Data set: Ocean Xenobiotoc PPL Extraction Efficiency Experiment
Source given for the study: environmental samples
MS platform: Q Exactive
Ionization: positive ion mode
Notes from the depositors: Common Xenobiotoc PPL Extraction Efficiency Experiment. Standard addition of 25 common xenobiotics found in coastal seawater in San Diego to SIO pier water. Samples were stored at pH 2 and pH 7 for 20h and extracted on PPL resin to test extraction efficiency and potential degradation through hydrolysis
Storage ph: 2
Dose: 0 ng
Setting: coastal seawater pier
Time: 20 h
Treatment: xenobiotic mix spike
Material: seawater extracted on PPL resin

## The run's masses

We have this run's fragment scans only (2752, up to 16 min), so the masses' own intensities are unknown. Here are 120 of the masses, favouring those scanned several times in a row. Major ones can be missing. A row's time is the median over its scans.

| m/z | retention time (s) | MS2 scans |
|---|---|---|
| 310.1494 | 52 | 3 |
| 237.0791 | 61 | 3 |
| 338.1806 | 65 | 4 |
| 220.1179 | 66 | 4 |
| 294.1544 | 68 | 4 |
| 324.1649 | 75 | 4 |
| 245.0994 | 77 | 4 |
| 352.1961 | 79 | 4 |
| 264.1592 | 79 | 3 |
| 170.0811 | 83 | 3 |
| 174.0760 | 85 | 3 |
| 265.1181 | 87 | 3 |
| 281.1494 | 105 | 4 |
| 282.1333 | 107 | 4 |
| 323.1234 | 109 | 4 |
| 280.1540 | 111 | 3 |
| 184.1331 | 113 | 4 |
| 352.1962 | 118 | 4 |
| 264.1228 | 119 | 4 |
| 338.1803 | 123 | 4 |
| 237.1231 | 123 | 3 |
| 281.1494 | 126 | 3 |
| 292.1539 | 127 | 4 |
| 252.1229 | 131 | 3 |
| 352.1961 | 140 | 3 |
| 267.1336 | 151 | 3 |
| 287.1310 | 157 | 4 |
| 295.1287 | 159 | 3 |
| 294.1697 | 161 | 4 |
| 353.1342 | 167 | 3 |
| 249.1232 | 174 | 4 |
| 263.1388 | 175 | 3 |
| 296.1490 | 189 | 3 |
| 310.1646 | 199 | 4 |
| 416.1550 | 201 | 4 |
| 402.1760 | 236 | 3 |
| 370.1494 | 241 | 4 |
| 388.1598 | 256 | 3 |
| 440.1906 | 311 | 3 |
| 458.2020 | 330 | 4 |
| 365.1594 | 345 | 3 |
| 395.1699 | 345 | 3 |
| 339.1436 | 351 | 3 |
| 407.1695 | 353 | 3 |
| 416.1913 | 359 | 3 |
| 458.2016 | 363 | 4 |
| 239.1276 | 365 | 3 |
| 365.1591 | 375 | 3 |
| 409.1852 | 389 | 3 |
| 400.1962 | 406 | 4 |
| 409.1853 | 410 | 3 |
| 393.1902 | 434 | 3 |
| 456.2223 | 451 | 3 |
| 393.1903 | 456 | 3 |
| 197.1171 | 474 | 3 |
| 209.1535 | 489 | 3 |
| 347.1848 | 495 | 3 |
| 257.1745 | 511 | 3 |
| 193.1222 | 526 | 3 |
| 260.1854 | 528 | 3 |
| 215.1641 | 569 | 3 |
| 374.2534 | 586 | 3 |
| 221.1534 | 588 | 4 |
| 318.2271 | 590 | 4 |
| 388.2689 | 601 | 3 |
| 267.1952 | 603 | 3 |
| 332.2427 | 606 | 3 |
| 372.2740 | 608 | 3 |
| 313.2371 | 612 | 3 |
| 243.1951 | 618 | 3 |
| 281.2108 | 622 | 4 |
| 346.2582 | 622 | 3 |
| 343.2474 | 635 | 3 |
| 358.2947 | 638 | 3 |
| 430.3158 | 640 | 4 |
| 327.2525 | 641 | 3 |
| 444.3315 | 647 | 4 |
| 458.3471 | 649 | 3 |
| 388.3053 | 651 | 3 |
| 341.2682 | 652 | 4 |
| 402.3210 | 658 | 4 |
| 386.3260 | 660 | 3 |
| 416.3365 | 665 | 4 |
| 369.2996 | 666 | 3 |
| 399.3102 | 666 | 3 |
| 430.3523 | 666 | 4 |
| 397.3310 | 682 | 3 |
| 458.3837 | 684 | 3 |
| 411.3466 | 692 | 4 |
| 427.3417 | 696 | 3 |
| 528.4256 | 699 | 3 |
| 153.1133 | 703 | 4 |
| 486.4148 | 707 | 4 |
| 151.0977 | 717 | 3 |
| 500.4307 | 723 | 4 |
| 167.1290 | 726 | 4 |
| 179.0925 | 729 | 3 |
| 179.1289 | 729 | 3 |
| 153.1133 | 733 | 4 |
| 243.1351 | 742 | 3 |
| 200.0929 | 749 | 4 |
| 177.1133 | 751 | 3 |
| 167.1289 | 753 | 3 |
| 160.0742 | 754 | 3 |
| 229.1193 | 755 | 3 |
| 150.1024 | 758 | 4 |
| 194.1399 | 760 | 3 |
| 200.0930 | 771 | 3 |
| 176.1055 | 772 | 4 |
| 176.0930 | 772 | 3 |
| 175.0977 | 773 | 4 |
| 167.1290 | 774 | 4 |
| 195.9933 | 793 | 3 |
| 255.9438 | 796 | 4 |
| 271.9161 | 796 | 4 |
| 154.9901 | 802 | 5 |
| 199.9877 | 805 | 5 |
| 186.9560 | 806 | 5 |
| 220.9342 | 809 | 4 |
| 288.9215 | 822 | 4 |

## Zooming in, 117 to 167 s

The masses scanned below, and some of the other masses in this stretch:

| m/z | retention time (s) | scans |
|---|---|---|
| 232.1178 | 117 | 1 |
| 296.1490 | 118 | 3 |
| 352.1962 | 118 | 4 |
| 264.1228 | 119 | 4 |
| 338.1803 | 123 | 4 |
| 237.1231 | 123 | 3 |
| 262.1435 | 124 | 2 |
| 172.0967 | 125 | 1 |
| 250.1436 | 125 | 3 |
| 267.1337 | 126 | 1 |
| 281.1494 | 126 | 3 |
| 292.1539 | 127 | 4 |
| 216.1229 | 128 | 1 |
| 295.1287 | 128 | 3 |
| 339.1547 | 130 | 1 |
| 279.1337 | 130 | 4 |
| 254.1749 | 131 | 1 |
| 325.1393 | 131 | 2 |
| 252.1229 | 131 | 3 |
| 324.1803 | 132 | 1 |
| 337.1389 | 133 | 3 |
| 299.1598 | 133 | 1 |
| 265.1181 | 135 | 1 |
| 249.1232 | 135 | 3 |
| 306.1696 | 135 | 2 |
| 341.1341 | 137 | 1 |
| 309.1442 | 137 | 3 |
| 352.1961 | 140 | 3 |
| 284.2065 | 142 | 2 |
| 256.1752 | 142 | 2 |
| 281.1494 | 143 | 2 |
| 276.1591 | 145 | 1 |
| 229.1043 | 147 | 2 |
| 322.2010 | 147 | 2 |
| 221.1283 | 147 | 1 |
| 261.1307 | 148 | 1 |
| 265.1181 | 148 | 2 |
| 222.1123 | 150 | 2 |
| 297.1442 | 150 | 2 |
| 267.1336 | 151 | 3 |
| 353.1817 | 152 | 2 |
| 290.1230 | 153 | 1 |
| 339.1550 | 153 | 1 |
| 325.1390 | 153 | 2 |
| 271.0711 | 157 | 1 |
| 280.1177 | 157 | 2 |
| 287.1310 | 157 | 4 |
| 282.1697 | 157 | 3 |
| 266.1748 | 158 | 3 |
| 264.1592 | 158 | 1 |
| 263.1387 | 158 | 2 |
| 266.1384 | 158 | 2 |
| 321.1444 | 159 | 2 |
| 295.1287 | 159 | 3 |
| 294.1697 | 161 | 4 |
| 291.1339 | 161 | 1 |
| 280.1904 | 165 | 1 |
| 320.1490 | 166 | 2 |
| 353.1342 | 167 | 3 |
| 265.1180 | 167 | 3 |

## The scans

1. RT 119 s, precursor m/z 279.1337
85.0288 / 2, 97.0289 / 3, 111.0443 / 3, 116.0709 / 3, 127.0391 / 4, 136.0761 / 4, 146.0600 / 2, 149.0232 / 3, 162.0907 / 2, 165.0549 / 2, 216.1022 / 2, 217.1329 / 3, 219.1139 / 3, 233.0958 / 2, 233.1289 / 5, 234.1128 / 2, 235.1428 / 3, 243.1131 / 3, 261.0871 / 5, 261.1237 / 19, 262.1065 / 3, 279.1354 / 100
The ion is C14H19N2O4+. Estimated probability 0.95.
Assigned peaks: 85.0288: C4H5O2+; 97.0289: C5H5O2+; 111.0443: C6H7O2+; 116.0709: C5H10NO2+; 127.0391: C6H7O3+; 136.0761: C8H10NO+; 146.0600: C9H8NO+; 149.0232: C8H5O3+; 165.0549: C9H9O3+; 216.1022: C13H14NO2+ loss of CH5NO2; 219.1139: C12H15N2O2+ loss of C2H4O2; 233.1289: C13H17N2O2+ loss of CH2O2; 234.1128: C13H16NO3+ loss of CH3NO; 243.1131: C14H15N2O2+ loss of 2 H2O; 261.1237: C14H17N2O3+ loss of H2O; 279.1354: precursor

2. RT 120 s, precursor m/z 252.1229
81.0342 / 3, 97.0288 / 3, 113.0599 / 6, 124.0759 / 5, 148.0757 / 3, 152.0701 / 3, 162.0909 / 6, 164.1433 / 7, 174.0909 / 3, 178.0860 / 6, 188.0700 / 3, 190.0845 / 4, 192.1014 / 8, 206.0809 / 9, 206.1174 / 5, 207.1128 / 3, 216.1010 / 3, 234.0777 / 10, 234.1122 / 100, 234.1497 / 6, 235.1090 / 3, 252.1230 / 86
Likely formula C13H17NO4 ([M+H]+, ion C13H18NO4+). Estimated probability 0.91.
Assigned peaks: 113.0599: C6H9O2+; 124.0759: C7H10NO+; 162.0909: C10H12NO+ loss of C3H6O3; 164.1433: C11H18N+ loss of C2O4; 178.0860: C10H12NO2+ loss of C3H6O2; 206.0809: C11H12NO3+ loss of C2H6O; 206.1174: C12H16NO2+ loss of CH2O2; 234.1122: C13H16NO3+ loss of H2O; 252.1230: precursor

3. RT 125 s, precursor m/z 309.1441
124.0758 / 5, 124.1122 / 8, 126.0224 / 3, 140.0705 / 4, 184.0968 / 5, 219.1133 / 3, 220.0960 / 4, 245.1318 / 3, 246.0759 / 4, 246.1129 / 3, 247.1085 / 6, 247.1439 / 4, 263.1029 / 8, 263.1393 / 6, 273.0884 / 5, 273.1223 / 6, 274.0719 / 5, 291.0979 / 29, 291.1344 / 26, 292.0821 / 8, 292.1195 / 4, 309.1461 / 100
The ion is C15H21N2O5+. Estimated probability 0.98.
Assigned peaks: 124.0758: C7H10NO+; 124.1122: C8H14N+; 140.0705: C7H10NO2+; 184.0968: C9H14NO3+; 219.1133: C12H15N2O2+ loss of C3H6O3; 246.0759: C13H12NO4+; 246.1129: C14H16NO3+ loss of CH5NO2; 247.1085: C13H15N2O3+ loss of C2H6O2; 247.1439: C14H19N2O2+ loss of CH2O3; 263.1029: C13H15N2O4+ loss of C2H6O; 263.1393: C14H19N2O3+ loss of CH2O2; 291.1344: C15H19N2O4+ loss of H2O; 292.1195: C15H18NO5+ loss of NH3; 309.1461: precursor

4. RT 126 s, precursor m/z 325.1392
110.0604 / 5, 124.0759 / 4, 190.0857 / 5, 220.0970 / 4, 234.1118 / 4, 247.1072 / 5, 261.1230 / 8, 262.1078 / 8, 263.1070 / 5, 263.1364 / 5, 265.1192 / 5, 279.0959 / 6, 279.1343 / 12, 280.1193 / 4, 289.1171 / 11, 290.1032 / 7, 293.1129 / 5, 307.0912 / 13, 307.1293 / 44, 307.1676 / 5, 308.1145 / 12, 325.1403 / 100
The ion is C15H21N2O6+. Estimated probability 0.99.
Assigned peaks: 110.0604: C6H8NO+; 124.0759: C7H10NO+; 220.0970: C12H14NO3+; 262.1078: C14H16NO4+ loss of CH5NO2; 265.1192: C13H17N2O4+ loss of C2H4O2; 279.1343: C14H19N2O4+ loss of CH2O2; 280.1193: C14H18NO5+ loss of CH3NO; 290.1032: C15H16NO5+ loss of H2O + NH3; 307.1293: C15H19N2O5+ loss of H2O; 308.1145: C15H18NO6+ loss of NH3; 325.1403: precursor

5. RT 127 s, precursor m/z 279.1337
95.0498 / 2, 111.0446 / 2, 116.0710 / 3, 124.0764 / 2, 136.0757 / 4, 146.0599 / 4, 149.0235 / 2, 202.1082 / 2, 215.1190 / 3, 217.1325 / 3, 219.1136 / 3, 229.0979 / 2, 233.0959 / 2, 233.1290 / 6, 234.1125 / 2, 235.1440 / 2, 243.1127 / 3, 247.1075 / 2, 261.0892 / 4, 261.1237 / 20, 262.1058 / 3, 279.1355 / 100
The ion is C14H19N2O4+. Estimated probability 0.99.
Assigned peaks: 95.0498: C6H7O+; 111.0446: C6H7O2+; 116.0710: C5H10NO2+; 124.0764: C7H10NO+; 136.0757: C8H10NO+; 146.0599: C9H8NO+; 149.0235: C8H5O3+; 202.1082: C9H16NO4+ loss of C5H3N; 215.1190: C13H15N2O+ loss of CH2O2 + H2O; 219.1136: C12H15N2O2+ loss of C2H4O2; 229.0979: C13H13N2O2+; 233.1290: C13H17N2O2+ loss of CH2O2; 234.1125: C13H16NO3+ loss of CH3NO; 235.1440: C13H19N2O2+ loss of CO2; 243.1127: C14H15N2O2+ loss of 2 H2O; 247.1075: C13H15N2O3+ loss of CH4O; 261.1237: C14H17N2O3+ loss of H2O; 279.1355: precursor

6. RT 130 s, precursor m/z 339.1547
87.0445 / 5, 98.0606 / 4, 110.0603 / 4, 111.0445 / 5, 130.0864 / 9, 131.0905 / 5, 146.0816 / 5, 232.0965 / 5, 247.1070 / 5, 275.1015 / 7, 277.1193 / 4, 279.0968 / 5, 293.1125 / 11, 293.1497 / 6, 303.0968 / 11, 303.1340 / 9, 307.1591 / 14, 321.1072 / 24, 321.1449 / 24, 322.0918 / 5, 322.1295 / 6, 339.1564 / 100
Tentative composition C16H23N2O6+. Estimated probability 0.64.
Assigned peaks: 87.0445: C4H7O2+; 98.0606: C5H8NO+; 110.0603: C6H8NO+; 111.0445: C6H7O2+; 130.0864: C6H12NO2+; 146.0816: C6H12NO3+; 232.0965: C13H14NO3+; 277.1193: C14H17N2O4+ loss of C2H6O2; 293.1497: C15H21N2O4+ loss of CH2O2; 303.1340: C16H19N2O4+ loss of 2 H2O; 321.1449: C16H21N2O5+ loss of H2O; 322.1295: C16H20NO6+ loss of NH3; 339.1564: precursor

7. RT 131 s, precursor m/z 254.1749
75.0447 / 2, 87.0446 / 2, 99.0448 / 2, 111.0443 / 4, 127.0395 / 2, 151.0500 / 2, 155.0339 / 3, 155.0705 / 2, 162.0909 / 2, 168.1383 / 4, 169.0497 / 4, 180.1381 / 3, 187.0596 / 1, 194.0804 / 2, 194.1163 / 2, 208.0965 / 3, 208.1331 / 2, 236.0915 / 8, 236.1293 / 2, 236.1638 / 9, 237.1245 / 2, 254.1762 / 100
Tentative composition C14H24NO3+.

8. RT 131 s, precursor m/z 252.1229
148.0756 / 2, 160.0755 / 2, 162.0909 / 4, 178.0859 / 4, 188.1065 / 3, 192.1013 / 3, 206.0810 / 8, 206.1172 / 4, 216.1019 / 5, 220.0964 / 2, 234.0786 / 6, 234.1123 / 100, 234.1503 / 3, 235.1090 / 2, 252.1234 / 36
Likely formula C13H17NO4 ([M+H]+, ion C13H18NO4+). Estimated probability 0.93.
Assigned peaks: 206.0810: C11H12NO3+ loss of C2H6O; 216.1019: C13H14NO2+ loss of 2 H2O; 234.1123: C13H16NO3+ loss of H2O; 252.1234: precursor

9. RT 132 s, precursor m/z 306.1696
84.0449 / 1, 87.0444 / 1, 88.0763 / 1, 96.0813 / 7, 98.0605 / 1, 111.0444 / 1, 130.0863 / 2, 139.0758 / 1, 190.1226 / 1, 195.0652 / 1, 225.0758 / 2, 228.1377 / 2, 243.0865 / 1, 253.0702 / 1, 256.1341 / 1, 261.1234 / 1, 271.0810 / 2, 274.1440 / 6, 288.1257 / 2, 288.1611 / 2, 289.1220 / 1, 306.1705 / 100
The ion is C17H24NO4+. Estimated probability 0.96.
Assigned peaks: 84.0449: C4H6NO+; 87.0444: C4H7O2+; 88.0763: C4H10NO+; 96.0813: C6H10N+; 98.0605: C5H8NO+; 111.0444: C6H7O2+; 130.0863: C6H12NO2+; 139.0758: C8H11O2+; 190.1226: C12H16NO+; 195.0652: C10H11O4+; 256.1341: C16H18NO2+; 274.1440: C16H20NO3+ loss of CH4O; 288.1611: C17H22NO3+ loss of H2O; 306.1705: precursor

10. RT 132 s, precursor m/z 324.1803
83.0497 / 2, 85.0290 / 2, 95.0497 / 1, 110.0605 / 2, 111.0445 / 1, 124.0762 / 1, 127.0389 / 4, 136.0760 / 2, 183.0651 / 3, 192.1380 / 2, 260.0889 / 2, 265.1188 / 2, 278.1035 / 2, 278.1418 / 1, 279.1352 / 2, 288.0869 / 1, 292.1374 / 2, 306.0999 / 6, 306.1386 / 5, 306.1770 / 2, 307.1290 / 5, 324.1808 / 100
Tentative composition C17H26NO5+. This ion alone may not settle the call.

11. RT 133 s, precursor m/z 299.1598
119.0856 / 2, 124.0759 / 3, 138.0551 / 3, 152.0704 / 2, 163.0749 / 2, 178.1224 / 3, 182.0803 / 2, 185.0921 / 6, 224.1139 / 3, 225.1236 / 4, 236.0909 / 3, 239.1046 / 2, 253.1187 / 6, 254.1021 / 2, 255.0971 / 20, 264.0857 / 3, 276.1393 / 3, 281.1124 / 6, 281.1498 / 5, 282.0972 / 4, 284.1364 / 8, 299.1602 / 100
The ion is C14H23N2O5+.

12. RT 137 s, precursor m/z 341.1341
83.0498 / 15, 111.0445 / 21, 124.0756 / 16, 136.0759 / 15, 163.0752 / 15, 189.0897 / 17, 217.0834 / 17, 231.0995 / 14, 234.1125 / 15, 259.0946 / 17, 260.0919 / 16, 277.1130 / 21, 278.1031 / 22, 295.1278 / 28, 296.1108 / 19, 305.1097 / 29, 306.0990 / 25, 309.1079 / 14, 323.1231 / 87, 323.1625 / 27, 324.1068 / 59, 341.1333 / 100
The ion is C15H21N2O7+. Estimated probability 0.95.
Assigned peaks: 83.0498: C5H7O+; 111.0445: C6H7O2+; 124.0756: C7H10NO+; 136.0759: C8H10NO+; 163.0752: C10H11O2+; 217.0834: C8H13N2O5+; 234.1125: C13H16NO3+; 260.0919: C14H14NO4+; 278.1031: C14H16NO5+ loss of CH5NO2; 306.0990: C15H16NO6+ loss of H2O + NH3; 341.1333: precursor

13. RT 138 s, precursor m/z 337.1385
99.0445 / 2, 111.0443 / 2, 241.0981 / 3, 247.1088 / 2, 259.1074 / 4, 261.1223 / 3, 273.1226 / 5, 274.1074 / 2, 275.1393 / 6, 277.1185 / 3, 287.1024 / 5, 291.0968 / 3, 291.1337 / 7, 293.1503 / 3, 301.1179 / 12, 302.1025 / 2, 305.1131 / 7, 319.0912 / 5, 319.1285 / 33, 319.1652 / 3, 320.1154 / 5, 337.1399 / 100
The ion is C16H21N2O6+.

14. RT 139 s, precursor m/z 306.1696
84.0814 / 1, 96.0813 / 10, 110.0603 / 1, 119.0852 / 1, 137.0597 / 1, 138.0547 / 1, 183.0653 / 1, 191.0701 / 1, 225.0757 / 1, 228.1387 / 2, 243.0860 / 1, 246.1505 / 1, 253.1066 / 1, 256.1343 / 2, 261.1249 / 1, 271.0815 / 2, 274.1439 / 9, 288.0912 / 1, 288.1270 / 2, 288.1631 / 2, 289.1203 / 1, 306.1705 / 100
[M+H]+ of C17H23NO4; a weak lead is COC1CC=C2CCN3CCCC4(O)COC(=O)C=C4C23C1 or something close to it. Estimated probability 0.50.
Structure candidates for C17H23NO4 [M+H]+, most likely first: 0.18 COC1CC=C2CCN3CCCC4(O)COC(=O)C=C4C23C1; 0.82 none of these
Assigned peaks: 84.0814: C5H10N+; 96.0813: C6H10N+; 110.0603: C6H8NO+; 119.0852: C9H11+; 137.0597: C8H9O2+; 138.0547: C7H8NO2+; 183.0653: C9H11O4+; 191.0701: C11H11O3+; 228.1387: C15H18NO+ loss of C2H6O3; 246.1505: C15H20NO2+ loss of C2H4O2; 256.1343: C16H18NO2+; 274.1439: C16H20NO3+ loss of CH4O; 306.1705: precursor

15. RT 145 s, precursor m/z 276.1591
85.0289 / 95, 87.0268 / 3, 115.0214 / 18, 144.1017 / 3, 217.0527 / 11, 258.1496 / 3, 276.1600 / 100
Tentative composition C16H22NO3+. Estimated probability 0.81.
Assigned peaks: 85.0289: C4H5O2+; 276.1600: precursor

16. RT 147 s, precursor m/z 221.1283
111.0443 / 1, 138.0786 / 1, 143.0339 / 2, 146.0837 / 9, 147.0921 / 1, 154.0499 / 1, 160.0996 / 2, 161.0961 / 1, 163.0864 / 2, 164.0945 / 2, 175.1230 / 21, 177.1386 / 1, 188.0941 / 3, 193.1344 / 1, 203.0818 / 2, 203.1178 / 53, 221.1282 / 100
Likely formula C12H16N2O2 ([M+H]+, ion C12H17N2O2+). Estimated probability 0.76.
Assigned peaks: 146.0837: C9H10N2+•; 175.1230: C11H15N2+ loss of CH2O2; 203.1178: C12H15N2O+ loss of H2O; 221.1282: precursor

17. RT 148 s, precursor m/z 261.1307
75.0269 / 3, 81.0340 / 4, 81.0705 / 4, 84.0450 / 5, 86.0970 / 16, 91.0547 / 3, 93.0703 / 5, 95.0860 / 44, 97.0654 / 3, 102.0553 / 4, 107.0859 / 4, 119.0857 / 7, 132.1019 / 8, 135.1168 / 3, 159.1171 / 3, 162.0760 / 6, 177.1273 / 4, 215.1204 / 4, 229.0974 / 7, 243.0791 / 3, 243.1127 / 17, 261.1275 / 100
Fragments with one fitting formula: 159.1171 C12H15+, 135.1168 C10H15+, 132.1019 C6H14NO2+, 119.0857 C9H11+, 107.0859 C8H11+, 102.0553 C4H8NO2+, 97.0654 C6H9O+, 95.0860 C7H11+, 93.0703 C7H9+, 91.0547 C7H7+, 81.0705 C6H9+, 81.0340 C5H5O+.

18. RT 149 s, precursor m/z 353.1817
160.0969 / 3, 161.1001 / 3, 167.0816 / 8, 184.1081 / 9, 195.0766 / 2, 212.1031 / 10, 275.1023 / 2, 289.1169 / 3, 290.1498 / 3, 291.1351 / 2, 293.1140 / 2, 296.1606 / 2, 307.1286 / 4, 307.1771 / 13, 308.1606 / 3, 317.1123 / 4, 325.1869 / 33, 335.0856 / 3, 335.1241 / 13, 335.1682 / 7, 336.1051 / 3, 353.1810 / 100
The ion is C16H25N4O5+.

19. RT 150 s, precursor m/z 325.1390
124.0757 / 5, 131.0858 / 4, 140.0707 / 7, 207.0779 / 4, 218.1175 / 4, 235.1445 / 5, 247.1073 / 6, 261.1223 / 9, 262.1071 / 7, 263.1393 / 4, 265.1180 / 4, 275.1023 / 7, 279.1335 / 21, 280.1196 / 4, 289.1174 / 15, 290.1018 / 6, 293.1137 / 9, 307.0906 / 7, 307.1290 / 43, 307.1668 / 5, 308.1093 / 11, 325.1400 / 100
The ion is C15H21N2O6+.

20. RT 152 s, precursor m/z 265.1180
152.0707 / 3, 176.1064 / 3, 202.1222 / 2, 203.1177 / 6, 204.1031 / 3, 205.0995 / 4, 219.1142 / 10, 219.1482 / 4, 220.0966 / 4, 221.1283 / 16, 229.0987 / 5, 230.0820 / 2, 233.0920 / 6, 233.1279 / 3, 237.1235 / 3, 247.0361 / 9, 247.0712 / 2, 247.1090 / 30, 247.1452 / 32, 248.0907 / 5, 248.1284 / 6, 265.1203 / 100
The ion is C13H17N2O4+. Estimated probability 0.99.
Assigned peaks: 152.0707: C8H10NO2+; 203.1177: C12H15N2O+ loss of CH2O3; 204.1031: C12H14NO2+ loss of CH3NO2; 219.1142: C12H15N2O2+ loss of CH2O2; 220.0966: C12H14NO3+ loss of CH3NO; 221.1283: C12H17N2O2+ loss of CO2; 229.0987: C13H13N2O2+ loss of 2 H2O; 230.0820: C13H12NO3+ loss of H2O + NH3; 233.0920: C12H13N2O3+ loss of CH4O; 237.1235: C12H17N2O3+ loss of CO; 247.1090: C13H15N2O3+ loss of H2O; 265.1203: precursor

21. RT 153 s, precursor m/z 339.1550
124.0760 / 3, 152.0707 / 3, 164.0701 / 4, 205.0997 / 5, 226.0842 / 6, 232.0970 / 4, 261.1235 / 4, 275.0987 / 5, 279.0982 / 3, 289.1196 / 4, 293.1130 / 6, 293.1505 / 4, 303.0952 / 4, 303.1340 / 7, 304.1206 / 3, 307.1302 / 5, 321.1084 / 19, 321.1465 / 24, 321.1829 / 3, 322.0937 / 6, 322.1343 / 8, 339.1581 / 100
Losses from the precursor: H2O to 321.1465, CH4O to 307.1302, 2 H2O to 303.1340, CH2O2 to 293.1505. Fragments with one fitting formula: 152.0707 C8H10NO2+, 124.0760 C7H10NO+.

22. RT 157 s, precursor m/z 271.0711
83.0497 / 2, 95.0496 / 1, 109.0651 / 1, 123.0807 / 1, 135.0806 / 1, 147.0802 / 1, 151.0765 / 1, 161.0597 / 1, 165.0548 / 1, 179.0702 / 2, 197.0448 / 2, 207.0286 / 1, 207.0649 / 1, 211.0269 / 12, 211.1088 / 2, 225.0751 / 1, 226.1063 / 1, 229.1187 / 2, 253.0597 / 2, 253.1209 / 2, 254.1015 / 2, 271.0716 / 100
Ranked ion formulas (unconfirmed): C14H11N2O4+ 0.90. The first would be C14H10N2O4 as [M+H]+. Assuming C14H11N2O4+: fragment formulas: 161.0597 C10H9O2+, 95.0496 C6H7O+.

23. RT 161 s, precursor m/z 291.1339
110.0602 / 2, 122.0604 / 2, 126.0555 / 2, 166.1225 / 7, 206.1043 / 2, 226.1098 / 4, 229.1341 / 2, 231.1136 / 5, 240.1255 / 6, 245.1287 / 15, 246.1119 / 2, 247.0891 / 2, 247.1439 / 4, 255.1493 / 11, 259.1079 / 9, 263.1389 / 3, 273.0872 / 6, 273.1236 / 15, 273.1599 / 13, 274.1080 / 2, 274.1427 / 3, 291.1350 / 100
Tentative composition C15H19N2O4+. Estimated probability 0.79.
Assigned peaks: 110.0602: C6H8NO+; 122.0604: C7H8NO+; 126.0555: C6H8NO2+; 166.1225: C10H16NO+; 226.1098: C14H14N2O+•; 229.1341: C14H17N2O+ loss of CH2O3; 231.1136: C13H15N2O2+ loss of C2H4O2; 245.1287: C14H17N2O2+ loss of CH2O2; 247.1439: C14H19N2O2+ loss of CO2; 259.1079: C14H15N2O3+ loss of CH4O; 263.1389: C14H19N2O3+ loss of CO; 273.1236: C15H17N2O3+ loss of H2O; 274.1080: C15H16NO4+ loss of NH3; 291.1350: precursor

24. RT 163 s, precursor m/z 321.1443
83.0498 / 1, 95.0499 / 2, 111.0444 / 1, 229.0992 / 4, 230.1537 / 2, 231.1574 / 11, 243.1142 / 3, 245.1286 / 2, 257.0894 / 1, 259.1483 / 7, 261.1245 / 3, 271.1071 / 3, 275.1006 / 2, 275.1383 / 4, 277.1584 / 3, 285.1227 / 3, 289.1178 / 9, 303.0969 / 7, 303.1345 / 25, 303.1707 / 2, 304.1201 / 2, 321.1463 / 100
The ion is C16H21N2O5+. This ion alone may not settle the call.

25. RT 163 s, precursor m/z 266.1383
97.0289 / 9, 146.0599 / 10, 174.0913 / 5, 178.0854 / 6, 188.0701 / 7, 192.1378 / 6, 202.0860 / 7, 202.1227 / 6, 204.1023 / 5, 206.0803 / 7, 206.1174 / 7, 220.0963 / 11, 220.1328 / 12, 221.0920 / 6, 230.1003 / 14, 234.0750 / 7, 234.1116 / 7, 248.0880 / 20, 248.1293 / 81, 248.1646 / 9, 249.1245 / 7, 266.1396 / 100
Likely calcium adduct ion: CaC11H25NO2Na+. Estimated probability 0.70.

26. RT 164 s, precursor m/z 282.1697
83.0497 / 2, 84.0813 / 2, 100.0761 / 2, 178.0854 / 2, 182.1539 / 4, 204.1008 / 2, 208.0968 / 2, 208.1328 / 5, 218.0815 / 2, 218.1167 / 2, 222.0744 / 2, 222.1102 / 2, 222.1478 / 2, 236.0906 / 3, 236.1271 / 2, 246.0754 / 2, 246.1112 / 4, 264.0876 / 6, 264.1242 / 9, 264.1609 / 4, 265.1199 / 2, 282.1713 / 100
Likely formula C15H23NO4 ([M+H]+, ion C15H24NO4+).

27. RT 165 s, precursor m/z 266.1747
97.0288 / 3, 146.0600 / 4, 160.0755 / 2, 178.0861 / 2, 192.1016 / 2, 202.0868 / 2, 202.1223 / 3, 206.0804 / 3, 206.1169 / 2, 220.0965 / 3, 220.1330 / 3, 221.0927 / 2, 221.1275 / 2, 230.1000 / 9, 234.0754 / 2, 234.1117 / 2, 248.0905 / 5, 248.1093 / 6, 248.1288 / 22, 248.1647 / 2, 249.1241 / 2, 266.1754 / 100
Tentative composition C15H24NO3+. A better scan would help confirm this.

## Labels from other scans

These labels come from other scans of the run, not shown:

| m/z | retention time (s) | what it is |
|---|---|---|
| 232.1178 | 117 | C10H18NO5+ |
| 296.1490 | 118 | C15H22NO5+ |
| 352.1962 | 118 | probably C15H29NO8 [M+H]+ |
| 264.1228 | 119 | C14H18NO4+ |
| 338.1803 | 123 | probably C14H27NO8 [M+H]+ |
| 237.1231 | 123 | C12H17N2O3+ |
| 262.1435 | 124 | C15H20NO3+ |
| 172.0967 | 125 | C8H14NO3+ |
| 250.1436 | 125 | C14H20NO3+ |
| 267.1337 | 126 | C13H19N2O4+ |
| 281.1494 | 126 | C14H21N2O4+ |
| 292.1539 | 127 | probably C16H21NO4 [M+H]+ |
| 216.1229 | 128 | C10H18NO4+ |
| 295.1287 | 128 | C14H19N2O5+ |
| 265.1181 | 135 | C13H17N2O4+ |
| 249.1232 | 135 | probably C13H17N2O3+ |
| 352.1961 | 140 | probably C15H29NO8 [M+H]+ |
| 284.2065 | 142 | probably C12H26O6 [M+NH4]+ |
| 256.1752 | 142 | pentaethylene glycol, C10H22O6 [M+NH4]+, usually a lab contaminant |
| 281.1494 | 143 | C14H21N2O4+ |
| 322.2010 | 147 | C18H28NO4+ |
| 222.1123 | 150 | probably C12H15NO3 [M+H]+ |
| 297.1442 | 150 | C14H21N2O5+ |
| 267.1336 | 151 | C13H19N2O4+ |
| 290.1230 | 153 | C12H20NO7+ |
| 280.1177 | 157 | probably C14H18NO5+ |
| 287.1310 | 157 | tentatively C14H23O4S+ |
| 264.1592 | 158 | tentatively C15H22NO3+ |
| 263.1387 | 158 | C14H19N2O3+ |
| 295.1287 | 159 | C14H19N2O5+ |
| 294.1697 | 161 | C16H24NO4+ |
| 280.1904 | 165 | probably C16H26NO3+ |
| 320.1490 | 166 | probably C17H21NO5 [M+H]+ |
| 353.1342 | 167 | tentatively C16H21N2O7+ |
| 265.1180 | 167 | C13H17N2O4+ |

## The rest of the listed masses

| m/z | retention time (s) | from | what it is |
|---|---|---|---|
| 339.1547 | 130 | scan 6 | tentatively C16H23N2O6+ |
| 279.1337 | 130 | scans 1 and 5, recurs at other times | C14H19N2O4+ (perhaps background, or a peak's tail) |
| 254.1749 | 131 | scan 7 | tentatively C14H24NO3+ |
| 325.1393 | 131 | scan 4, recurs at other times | C15H21N2O6+ (perhaps background, or a peak's tail) |
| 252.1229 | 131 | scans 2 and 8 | probably C13H17NO4 [M+H]+ |
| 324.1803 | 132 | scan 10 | tentatively C17H26NO5+ |
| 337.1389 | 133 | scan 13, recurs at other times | probably C16H21N2O6+ (perhaps background, or a peak's tail) |
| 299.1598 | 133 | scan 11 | probably C14H23N2O5+ |
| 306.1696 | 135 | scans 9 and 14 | tentatively COC1CC=C2CCN3CCCC4(O)COC(=O)C=C4C23C1 or an isomer, C17H23NO4 [M+H]+ |
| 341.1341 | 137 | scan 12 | C15H21N2O7+ |
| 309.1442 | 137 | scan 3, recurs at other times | C15H21N2O5+ (perhaps background, or a peak's tail) |
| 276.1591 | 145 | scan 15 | tentatively C16H22NO3+ |
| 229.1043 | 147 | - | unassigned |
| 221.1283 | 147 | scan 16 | probably C12H16N2O2 [M+H]+ |
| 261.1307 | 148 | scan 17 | unassigned |
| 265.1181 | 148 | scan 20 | C13H17N2O4+ |
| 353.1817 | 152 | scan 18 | probably C16H25N4O5+ |
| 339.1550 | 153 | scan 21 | unassigned |
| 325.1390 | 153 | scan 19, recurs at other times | probably C15H21N2O6+ (perhaps background, or a peak's tail) |
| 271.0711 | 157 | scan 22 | unassigned |
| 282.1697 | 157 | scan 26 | probably C15H23NO4 [M+H]+ |
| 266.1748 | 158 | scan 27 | tentatively C15H24NO3+ |
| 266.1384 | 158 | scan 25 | probably a calcium adduct ion |
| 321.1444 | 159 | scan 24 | probably C16H21N2O5+ |
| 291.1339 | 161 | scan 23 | tentatively C15H19N2O4+ |